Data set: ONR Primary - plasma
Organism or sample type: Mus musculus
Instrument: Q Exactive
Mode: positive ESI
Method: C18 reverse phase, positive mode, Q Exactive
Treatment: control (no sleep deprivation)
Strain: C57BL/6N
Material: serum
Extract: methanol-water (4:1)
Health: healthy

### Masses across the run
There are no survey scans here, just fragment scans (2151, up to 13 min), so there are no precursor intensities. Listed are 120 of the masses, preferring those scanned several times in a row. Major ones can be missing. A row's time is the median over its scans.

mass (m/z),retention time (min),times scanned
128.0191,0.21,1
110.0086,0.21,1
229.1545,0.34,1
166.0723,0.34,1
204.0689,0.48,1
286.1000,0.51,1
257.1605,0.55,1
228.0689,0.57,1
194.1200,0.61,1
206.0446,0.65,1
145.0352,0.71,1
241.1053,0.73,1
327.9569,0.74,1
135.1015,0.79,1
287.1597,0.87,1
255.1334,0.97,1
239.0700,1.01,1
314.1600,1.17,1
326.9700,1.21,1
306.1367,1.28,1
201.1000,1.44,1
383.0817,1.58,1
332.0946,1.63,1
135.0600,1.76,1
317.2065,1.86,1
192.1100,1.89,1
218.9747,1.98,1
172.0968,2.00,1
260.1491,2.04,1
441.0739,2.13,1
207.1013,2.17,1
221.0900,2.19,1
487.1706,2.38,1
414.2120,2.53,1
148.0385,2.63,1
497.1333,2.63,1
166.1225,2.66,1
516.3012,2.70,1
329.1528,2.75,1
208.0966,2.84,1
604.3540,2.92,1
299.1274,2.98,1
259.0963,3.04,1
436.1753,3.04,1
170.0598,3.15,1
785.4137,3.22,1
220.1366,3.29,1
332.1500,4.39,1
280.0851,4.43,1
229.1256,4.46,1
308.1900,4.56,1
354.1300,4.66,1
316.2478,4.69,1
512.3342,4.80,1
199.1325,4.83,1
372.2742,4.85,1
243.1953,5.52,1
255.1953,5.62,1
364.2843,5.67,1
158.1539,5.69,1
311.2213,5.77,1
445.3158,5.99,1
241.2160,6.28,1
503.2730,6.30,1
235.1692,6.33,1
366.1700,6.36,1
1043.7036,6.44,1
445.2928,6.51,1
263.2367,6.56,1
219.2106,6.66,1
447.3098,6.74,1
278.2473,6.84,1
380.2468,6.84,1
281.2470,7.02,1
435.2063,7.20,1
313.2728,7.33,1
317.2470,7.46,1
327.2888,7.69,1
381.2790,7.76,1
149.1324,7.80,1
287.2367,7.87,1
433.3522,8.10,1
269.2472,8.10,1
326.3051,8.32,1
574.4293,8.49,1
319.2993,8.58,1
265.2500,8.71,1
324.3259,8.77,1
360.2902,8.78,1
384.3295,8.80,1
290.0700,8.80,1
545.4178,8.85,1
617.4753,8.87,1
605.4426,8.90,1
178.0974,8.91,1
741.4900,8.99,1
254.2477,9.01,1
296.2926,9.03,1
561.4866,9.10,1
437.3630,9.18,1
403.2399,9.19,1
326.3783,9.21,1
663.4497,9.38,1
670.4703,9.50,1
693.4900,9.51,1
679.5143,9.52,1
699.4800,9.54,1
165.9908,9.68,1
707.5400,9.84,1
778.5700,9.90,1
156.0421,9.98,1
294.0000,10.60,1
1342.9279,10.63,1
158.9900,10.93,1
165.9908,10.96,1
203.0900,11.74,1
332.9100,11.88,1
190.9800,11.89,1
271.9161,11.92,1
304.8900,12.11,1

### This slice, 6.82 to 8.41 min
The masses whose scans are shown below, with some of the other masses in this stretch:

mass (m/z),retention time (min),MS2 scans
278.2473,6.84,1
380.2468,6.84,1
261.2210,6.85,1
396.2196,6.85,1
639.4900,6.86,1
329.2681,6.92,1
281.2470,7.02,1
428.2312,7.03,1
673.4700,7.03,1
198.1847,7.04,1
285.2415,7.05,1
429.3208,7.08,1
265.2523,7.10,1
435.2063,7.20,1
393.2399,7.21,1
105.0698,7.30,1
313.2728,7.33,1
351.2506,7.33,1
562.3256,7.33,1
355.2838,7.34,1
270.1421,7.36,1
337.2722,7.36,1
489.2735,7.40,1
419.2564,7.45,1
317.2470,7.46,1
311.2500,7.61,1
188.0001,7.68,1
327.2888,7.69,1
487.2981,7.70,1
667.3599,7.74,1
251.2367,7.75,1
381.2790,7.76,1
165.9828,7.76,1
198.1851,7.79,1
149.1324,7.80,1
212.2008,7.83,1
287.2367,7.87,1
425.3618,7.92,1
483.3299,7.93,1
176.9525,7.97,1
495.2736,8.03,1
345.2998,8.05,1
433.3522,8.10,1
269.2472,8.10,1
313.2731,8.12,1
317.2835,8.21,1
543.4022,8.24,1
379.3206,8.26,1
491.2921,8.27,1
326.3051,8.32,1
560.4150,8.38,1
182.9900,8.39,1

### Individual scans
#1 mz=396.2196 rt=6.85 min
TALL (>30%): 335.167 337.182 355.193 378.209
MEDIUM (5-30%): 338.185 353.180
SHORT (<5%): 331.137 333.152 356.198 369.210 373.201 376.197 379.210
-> Level 4: C21H34NO4S+.
Peaks:
  m/z 335.167 C19H27O3S+ loss of C2H7NO
  m/z 337.182 C19H29O3S+ loss of C2H5NO
  m/z 355.193 C19H31O4S+ loss of C2H3N
  m/z 378.209 C21H32NO3S+ loss of H2O

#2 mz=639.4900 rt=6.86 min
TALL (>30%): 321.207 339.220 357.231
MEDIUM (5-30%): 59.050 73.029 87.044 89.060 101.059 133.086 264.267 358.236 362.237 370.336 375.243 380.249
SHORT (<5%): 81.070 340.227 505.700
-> Small ions: 133.086 C6H13O3+, 89.060 C4H9O2+, 87.044 C4H7O2+, 73.029 C3H5O2+, 59.050 C3H7O+. Possible markers: 89.060 (polyethylene glycol unit). No formula scored well. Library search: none.

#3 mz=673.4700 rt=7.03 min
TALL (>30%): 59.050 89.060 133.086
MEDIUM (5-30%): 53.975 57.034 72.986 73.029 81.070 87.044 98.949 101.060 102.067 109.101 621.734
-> Ion formula probably C40H65O8+. This spectrum alone may not be enough to confirm it.
Peaks:
  m/z 57.034 C3H5O+
  m/z 59.050 C3H7O+
  m/z 73.029 C3H5O2+
  m/z 81.070 C6H9+
  m/z 87.044 C4H7O2+
  m/z 101.060 C5H9O2+
  m/z 109.101 C8H13+

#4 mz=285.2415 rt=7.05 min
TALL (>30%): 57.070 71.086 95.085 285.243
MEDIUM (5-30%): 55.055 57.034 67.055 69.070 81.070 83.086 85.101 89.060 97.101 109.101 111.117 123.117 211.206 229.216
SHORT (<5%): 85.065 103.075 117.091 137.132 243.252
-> [M+H-H2O]+ of MG 14:0, C17H34O4; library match, given at the level the spectrum supports. The spectrum gives chain length, not branching or attachment site.
Peaks:
  m/z 55.055 C4H7+
  m/z 57.034 C3H5O+
  m/z 57.070 C4H9+
  m/z 67.055 C5H7+
  m/z 69.070 C5H9+
  m/z 71.086 C5H11+
  m/z 81.070 C6H9+
  m/z 83.086 C6H11+
  m/z 85.065 C5H9O+
  m/z 85.101 C6H13+
  m/z 95.085 C7H11+
  m/z 97.101 C7H13+
  m/z 103.075 C5H11O2+
  m/z 109.101 C8H13+
  m/z 111.117 C8H15+
  m/z 117.091 C6H13O2+
  m/z 123.117 C9H15+
  m/z 137.132 C10H17+
  m/z 211.206 C14H27O+ loss of C3H6O2
  m/z 229.216 C14H29O2+ loss of C3H4O
  m/z 285.243 C17H33O3+ (precursor)

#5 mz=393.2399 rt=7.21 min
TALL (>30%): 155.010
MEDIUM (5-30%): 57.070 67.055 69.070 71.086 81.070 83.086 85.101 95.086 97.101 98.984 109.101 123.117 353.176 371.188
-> The ion is C19H38O6P+. Likely class: Glycerophospholipids.
Peaks:
  m/z 57.070 C4H9+
  m/z 67.055 C5H7+
  m/z 69.070 C5H9+
  m/z 71.086 C5H11+
  m/z 81.070 C6H9+
  m/z 83.086 C6H11+
  m/z 85.101 C6H13+
  m/z 95.086 C7H11+
  m/z 97.101 C7H13+
  m/z 98.984 H4O4P+
  m/z 109.101 C8H13+
  m/z 123.117 C9H15+
  m/z 155.010 C3H8O5P+

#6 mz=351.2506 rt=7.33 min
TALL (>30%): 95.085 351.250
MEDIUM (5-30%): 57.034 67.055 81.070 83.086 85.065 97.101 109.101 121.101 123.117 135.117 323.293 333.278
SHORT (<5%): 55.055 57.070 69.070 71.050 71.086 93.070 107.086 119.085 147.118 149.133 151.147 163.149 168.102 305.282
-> Ion formula probably C19H36NaO4+.
Peaks:
  m/z 55.055 C4H7+
  m/z 57.034 C3H5O+
  m/z 57.070 C4H9+
  m/z 67.055 C5H7+
  m/z 69.070 C5H9+
  m/z 71.050 C4H7O+
  m/z 71.086 C5H11+
  m/z 81.070 C6H9+
  m/z 83.086 C6H11+
  m/z 85.065 C5H9O+
  m/z 93.070 C7H9+
  m/z 95.085 C7H11+
  m/z 97.101 C7H13+
  m/z 107.086 C8H11+
  m/z 109.101 C8H13+
  m/z 119.085 C9H11+
  m/z 121.101 C9H13+
  m/z 123.117 C9H15+
  m/z 135.117 C10H15+
  m/z 147.118 C11H15+
  m/z 149.133 C11H17+
  m/z 151.147 C11H19+
  m/z 163.149 C12H19+
  m/z 351.250 C19H36NaO4+ (precursor)

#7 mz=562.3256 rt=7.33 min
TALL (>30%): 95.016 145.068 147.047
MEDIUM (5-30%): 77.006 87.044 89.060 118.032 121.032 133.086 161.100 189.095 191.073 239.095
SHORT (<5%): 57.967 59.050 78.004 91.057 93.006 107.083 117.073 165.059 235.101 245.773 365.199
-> Small ions: 133.086 C6H13O3+, 89.060 C4H9O2+, 87.044 C4H7O2+. Possible markers: 89.060 (polyethylene glycol unit). No formula scored well. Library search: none.

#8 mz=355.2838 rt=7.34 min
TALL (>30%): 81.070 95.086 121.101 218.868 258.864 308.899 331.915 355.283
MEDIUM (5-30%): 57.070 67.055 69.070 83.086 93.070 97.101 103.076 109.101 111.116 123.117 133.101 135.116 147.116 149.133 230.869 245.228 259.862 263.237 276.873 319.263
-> Ion formula probably C21H39O4+.
Peaks:
  m/z 57.070 C4H9+
  m/z 67.055 C5H7+
  m/z 69.070 C5H9+
  m/z 81.070 C6H9+
  m/z 83.086 C6H11+
  m/z 93.070 C7H9+
  m/z 95.086 C7H11+
  m/z 97.101 C7H13+
  m/z 103.076 C5H11O2+
  m/z 109.101 C8H13+
  m/z 111.116 C8H15+
  m/z 121.101 C9H13+
  m/z 123.117 C9H15+
  m/z 133.101 C10H13+
  m/z 135.116 C10H15+
  m/z 147.116 C11H15+
  m/z 149.133 C11H17+
  m/z 263.237 C18H31O+ loss of C3H8O3
  m/z 319.263 C21H35O2+ loss of 2 H2O
  m/z 355.283 C21H39O4+ (precursor)

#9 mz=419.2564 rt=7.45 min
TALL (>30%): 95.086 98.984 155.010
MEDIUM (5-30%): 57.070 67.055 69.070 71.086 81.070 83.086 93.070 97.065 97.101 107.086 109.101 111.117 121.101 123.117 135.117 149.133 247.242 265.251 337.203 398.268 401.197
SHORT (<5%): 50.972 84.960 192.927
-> Tentatively CPA(18:1(9Z)/0:0), CCCCCCCCC=CCCCCCCCC(=O)OCC1COP(=O)(O)O1 or a related isomer (C21H39O6P, [M+H]+). Likely class: Glycerophospholipids.
Peaks:
  m/z 57.070 C4H9+
  m/z 67.055 C5H7+
  m/z 69.070 C5H9+
  m/z 71.086 C5H11+
  m/z 81.070 C6H9+
  m/z 83.086 C6H11+
  m/z 93.070 C7H9+
  m/z 95.086 C7H11+
  m/z 97.065 C6H9O+
  m/z 97.101 C7H13+
  m/z 98.984 H4O4P+
  m/z 107.086 C8H11+
  m/z 109.101 C8H13+
  m/z 111.117 C8H15+
  m/z 121.101 C9H13+
  m/z 123.117 C9H15+
  m/z 135.117 C10H15+
  m/z 149.133 C11H17+
  m/z 155.010 C3H8O5P+
  m/z 247.242 C18H31+

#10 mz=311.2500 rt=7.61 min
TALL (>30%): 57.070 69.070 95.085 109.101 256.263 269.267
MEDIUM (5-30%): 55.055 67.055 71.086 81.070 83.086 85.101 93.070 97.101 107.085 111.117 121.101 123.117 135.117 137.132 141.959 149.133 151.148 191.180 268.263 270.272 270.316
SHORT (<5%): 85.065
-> Small ions: 151.148 C11H19+, 149.133 C11H17+, 137.132 C10H17+, 135.117 C10H15+, 123.117 C9H15+, 121.101 C9H13+, 111.117 C8H15+, 109.101 C8H13+, 107.085 C8H11+, 97.101 C7H13+, 95.085 C7H11+, 93.070 C7H9+, 85.101 C6H13+, 83.086 C6H11+, 81.070 C6H9+, 71.086 C5H11+, 69.070 C5H9+, 67.055 C5H7+, 57.070 C4H9+, 55.055 C4H7+. No formula scored well. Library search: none.

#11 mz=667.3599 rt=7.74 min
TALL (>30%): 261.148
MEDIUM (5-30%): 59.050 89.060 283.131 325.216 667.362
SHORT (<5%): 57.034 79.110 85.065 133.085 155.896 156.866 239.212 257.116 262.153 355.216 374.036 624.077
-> Small ions: 89.060 C4H9O2+, 59.050 C3H7O+. Possible markers: 89.060 (polyethylene glycol unit). No formula scored well. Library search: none.

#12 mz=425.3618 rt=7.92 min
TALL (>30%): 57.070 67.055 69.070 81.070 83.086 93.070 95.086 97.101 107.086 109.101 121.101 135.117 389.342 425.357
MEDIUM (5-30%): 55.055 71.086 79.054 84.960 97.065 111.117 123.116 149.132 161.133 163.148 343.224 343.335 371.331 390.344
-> The ion is C26H49O4+.
Peaks:
  m/z 55.055 C4H7+
  m/z 57.070 C4H9+
  m/z 67.055 C5H7+
  m/z 69.070 C5H9+
  m/z 71.086 C5H11+
  m/z 79.054 C6H7+
  m/z 81.070 C6H9+
  m/z 83.086 C6H11+
  m/z 93.070 C7H9+
  m/z 95.086 C7H11+
  m/z 97.065 C6H9O+
  m/z 97.101 C7H13+
  m/z 107.086 C8H11+
  m/z 109.101 C8H13+
  m/z 111.117 C8H15+
  m/z 121.101 C9H13+
  m/z 123.116 C9H15+
  m/z 135.117 C10H15+
  m/z 149.132 C11H17+
  m/z 161.133 C12H17+
  m/z 163.148 C12H19+
  m/z 343.335 C25H43+
  m/z 371.331 C26H43O+ loss of 3 H2O
  m/z 389.342 C26H45O2+ loss of 2 H2O

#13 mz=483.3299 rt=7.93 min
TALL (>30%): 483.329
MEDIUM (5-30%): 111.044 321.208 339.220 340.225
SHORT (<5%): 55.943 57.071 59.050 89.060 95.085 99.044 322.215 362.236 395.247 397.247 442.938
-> Small ions: 111.044 C6H7O2+, 99.044 C5H7O2+, 95.085 C7H11+, 89.060 C4H9O2+, 59.050 C3H7O+. No formula scored well. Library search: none.

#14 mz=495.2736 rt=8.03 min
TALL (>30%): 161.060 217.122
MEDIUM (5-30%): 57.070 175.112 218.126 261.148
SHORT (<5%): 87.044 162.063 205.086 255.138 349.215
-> Ion formula probably C30H39O6+.
Peaks:
  m/z 57.070 C4H9+
  m/z 87.044 C4H7O2+
  m/z 161.060 C10H9O2+
  m/z 175.112 C12H15O+
  m/z 217.122 C14H17O2+
  m/z 261.148 C16H21O3+

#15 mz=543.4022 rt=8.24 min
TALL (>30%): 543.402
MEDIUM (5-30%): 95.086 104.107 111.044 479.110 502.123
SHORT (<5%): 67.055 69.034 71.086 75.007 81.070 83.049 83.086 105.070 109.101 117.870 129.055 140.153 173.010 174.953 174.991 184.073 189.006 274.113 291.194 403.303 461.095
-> Ion formula probably C32H56NaO5+. Another ion of the same compound would help confirm this.

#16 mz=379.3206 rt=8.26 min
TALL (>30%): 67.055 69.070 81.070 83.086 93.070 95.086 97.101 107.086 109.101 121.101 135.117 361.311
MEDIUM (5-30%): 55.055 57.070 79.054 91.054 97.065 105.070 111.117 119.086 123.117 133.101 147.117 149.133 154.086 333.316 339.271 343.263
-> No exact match. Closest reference: FA 20:2 ([M+H]+ 309.2788), shifted by +70.0419 (+C4H6O). Ion C24H43O3+, neutral C24H42O3. Treat the relationship as a lead only.
Peaks:
  m/z 67.055 C5H7+
  m/z 79.054 C6H7+
  m/z 81.070 C6H9+
  m/z 83.086 C6H11+
  m/z 91.054 C7H7+
  m/z 93.070 C7H9+
  m/z 95.086 C7H11+
  m/z 97.065 C6H9O+
  m/z 97.101 C7H13+
  m/z 105.070 C8H9+
  m/z 107.086 C8H11+
  m/z 109.101 C8H13+
  m/z 111.117 C8H15+
  m/z 119.086 C9H11+
  m/z 121.101 C9H13+
  m/z 123.117 C9H15+
  m/z 133.101 C10H13+
  m/z 135.117 C10H15+
  m/z 147.117 C11H15+
  m/z 149.133 C11H17+
  m/z 361.311 C24H41O2+ loss of H2O

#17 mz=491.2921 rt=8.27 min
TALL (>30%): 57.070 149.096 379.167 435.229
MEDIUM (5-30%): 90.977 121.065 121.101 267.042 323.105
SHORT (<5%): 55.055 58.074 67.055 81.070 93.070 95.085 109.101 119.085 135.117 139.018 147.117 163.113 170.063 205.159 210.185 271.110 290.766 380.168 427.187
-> Ion C28H44O5P+, likely [M+H]+ of C28H43O5P; structure open.
Peaks:
  m/z 57.070 C4H9+
  m/z 81.070 C6H9+
  m/z 121.065 C8H9O+
  m/z 121.101 C9H13+
  m/z 149.096 C10H13O+
  m/z 205.159 C14H21O+
  m/z 267.042 C12H12O5P+
  m/z 271.110 C13H20O4P+
  m/z 323.105 C16H20O5P+
  m/z 379.167 C20H28O5P+
  m/z 435.229 C24H36O5P+ loss of C4H8

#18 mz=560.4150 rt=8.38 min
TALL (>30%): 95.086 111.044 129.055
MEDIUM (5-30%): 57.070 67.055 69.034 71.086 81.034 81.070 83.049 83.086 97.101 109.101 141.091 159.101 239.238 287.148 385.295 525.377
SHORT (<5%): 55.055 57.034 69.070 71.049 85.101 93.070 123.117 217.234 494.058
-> Ion C30H58NO8+, likely [M+NH4]+ of C30H54O8; structure open.
Peaks:
  m/z 55.055 C4H7+
  m/z 57.034 C3H5O+
  m/z 57.070 C4H9+
  m/z 67.055 C5H7+
  m/z 69.034 C4H5O+
  m/z 71.086 C5H11+
  m/z 81.034 C5H5O+
  m/z 81.070 C6H9+
  m/z 83.049 C5H7O+
  m/z 83.086 C6H11+
  m/z 93.070 C7H9+
  m/z 95.086 C7H11+
  m/z 97.101 C7H13+
  m/z 109.101 C8H13+
  m/z 111.044 C6H7O2+
  m/z 129.055 C6H9O3+
  m/z 141.091 C8H13O2+
  m/z 159.101 C8H15O3+
  m/z 287.148 C14H23O6+
  m/z 385.295 C22H41O5+
  m/z 525.377 C30H53O7+ loss of H2O + NH3

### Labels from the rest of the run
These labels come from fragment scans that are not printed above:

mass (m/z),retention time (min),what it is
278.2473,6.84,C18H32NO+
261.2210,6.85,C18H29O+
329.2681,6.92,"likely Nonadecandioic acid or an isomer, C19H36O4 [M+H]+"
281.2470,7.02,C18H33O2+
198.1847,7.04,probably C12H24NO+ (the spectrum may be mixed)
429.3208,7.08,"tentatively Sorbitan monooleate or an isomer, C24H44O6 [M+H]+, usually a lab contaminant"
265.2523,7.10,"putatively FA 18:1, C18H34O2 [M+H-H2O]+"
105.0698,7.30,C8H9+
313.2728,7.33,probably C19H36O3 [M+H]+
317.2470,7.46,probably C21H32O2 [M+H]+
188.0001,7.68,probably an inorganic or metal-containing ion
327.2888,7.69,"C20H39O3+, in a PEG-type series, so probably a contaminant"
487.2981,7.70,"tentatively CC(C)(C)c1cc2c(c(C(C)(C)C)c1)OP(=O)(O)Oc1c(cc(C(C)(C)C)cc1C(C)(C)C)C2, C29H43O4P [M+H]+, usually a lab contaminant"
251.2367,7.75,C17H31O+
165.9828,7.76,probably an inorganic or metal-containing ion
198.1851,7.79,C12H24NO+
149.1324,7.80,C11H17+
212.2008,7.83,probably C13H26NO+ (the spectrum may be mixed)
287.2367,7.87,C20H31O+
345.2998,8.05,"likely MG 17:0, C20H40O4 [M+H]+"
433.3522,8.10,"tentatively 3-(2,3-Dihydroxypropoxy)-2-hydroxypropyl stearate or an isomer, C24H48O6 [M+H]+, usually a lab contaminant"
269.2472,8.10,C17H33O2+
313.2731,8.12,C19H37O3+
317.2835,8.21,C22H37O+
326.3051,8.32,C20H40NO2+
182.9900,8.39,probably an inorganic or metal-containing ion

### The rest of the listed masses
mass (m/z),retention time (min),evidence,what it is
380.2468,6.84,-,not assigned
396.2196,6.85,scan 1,C21H34NO4S+
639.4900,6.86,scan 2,not assigned
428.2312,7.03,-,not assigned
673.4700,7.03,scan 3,tentatively C40H65O8+
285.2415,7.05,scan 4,"putatively MG 14:0, C17H34O4 [M+H-H2O]+"
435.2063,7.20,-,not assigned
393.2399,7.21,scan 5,C19H38O6P+
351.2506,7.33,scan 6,tentatively C19H36NaO4+
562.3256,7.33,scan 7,not assigned
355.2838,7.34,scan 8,tentatively C21H39O4+
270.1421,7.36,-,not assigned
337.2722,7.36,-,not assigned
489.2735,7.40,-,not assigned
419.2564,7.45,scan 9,"tentatively CPA(18:1(9Z)/0:0) or an isomer, C21H39O6P [M+H]+"
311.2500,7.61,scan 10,not assigned
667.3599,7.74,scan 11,not assigned
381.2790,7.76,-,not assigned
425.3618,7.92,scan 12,C26H49O4+
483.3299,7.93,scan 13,not assigned
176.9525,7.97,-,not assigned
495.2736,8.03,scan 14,tentatively C30H39O6+
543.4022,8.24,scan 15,tentatively C32H56NaO5+
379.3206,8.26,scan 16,probably C24H42O3 [M+H]+
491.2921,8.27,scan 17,probably C28H43O5P [M+H]+
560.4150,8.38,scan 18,probably C30H54O8 [M+NH4]+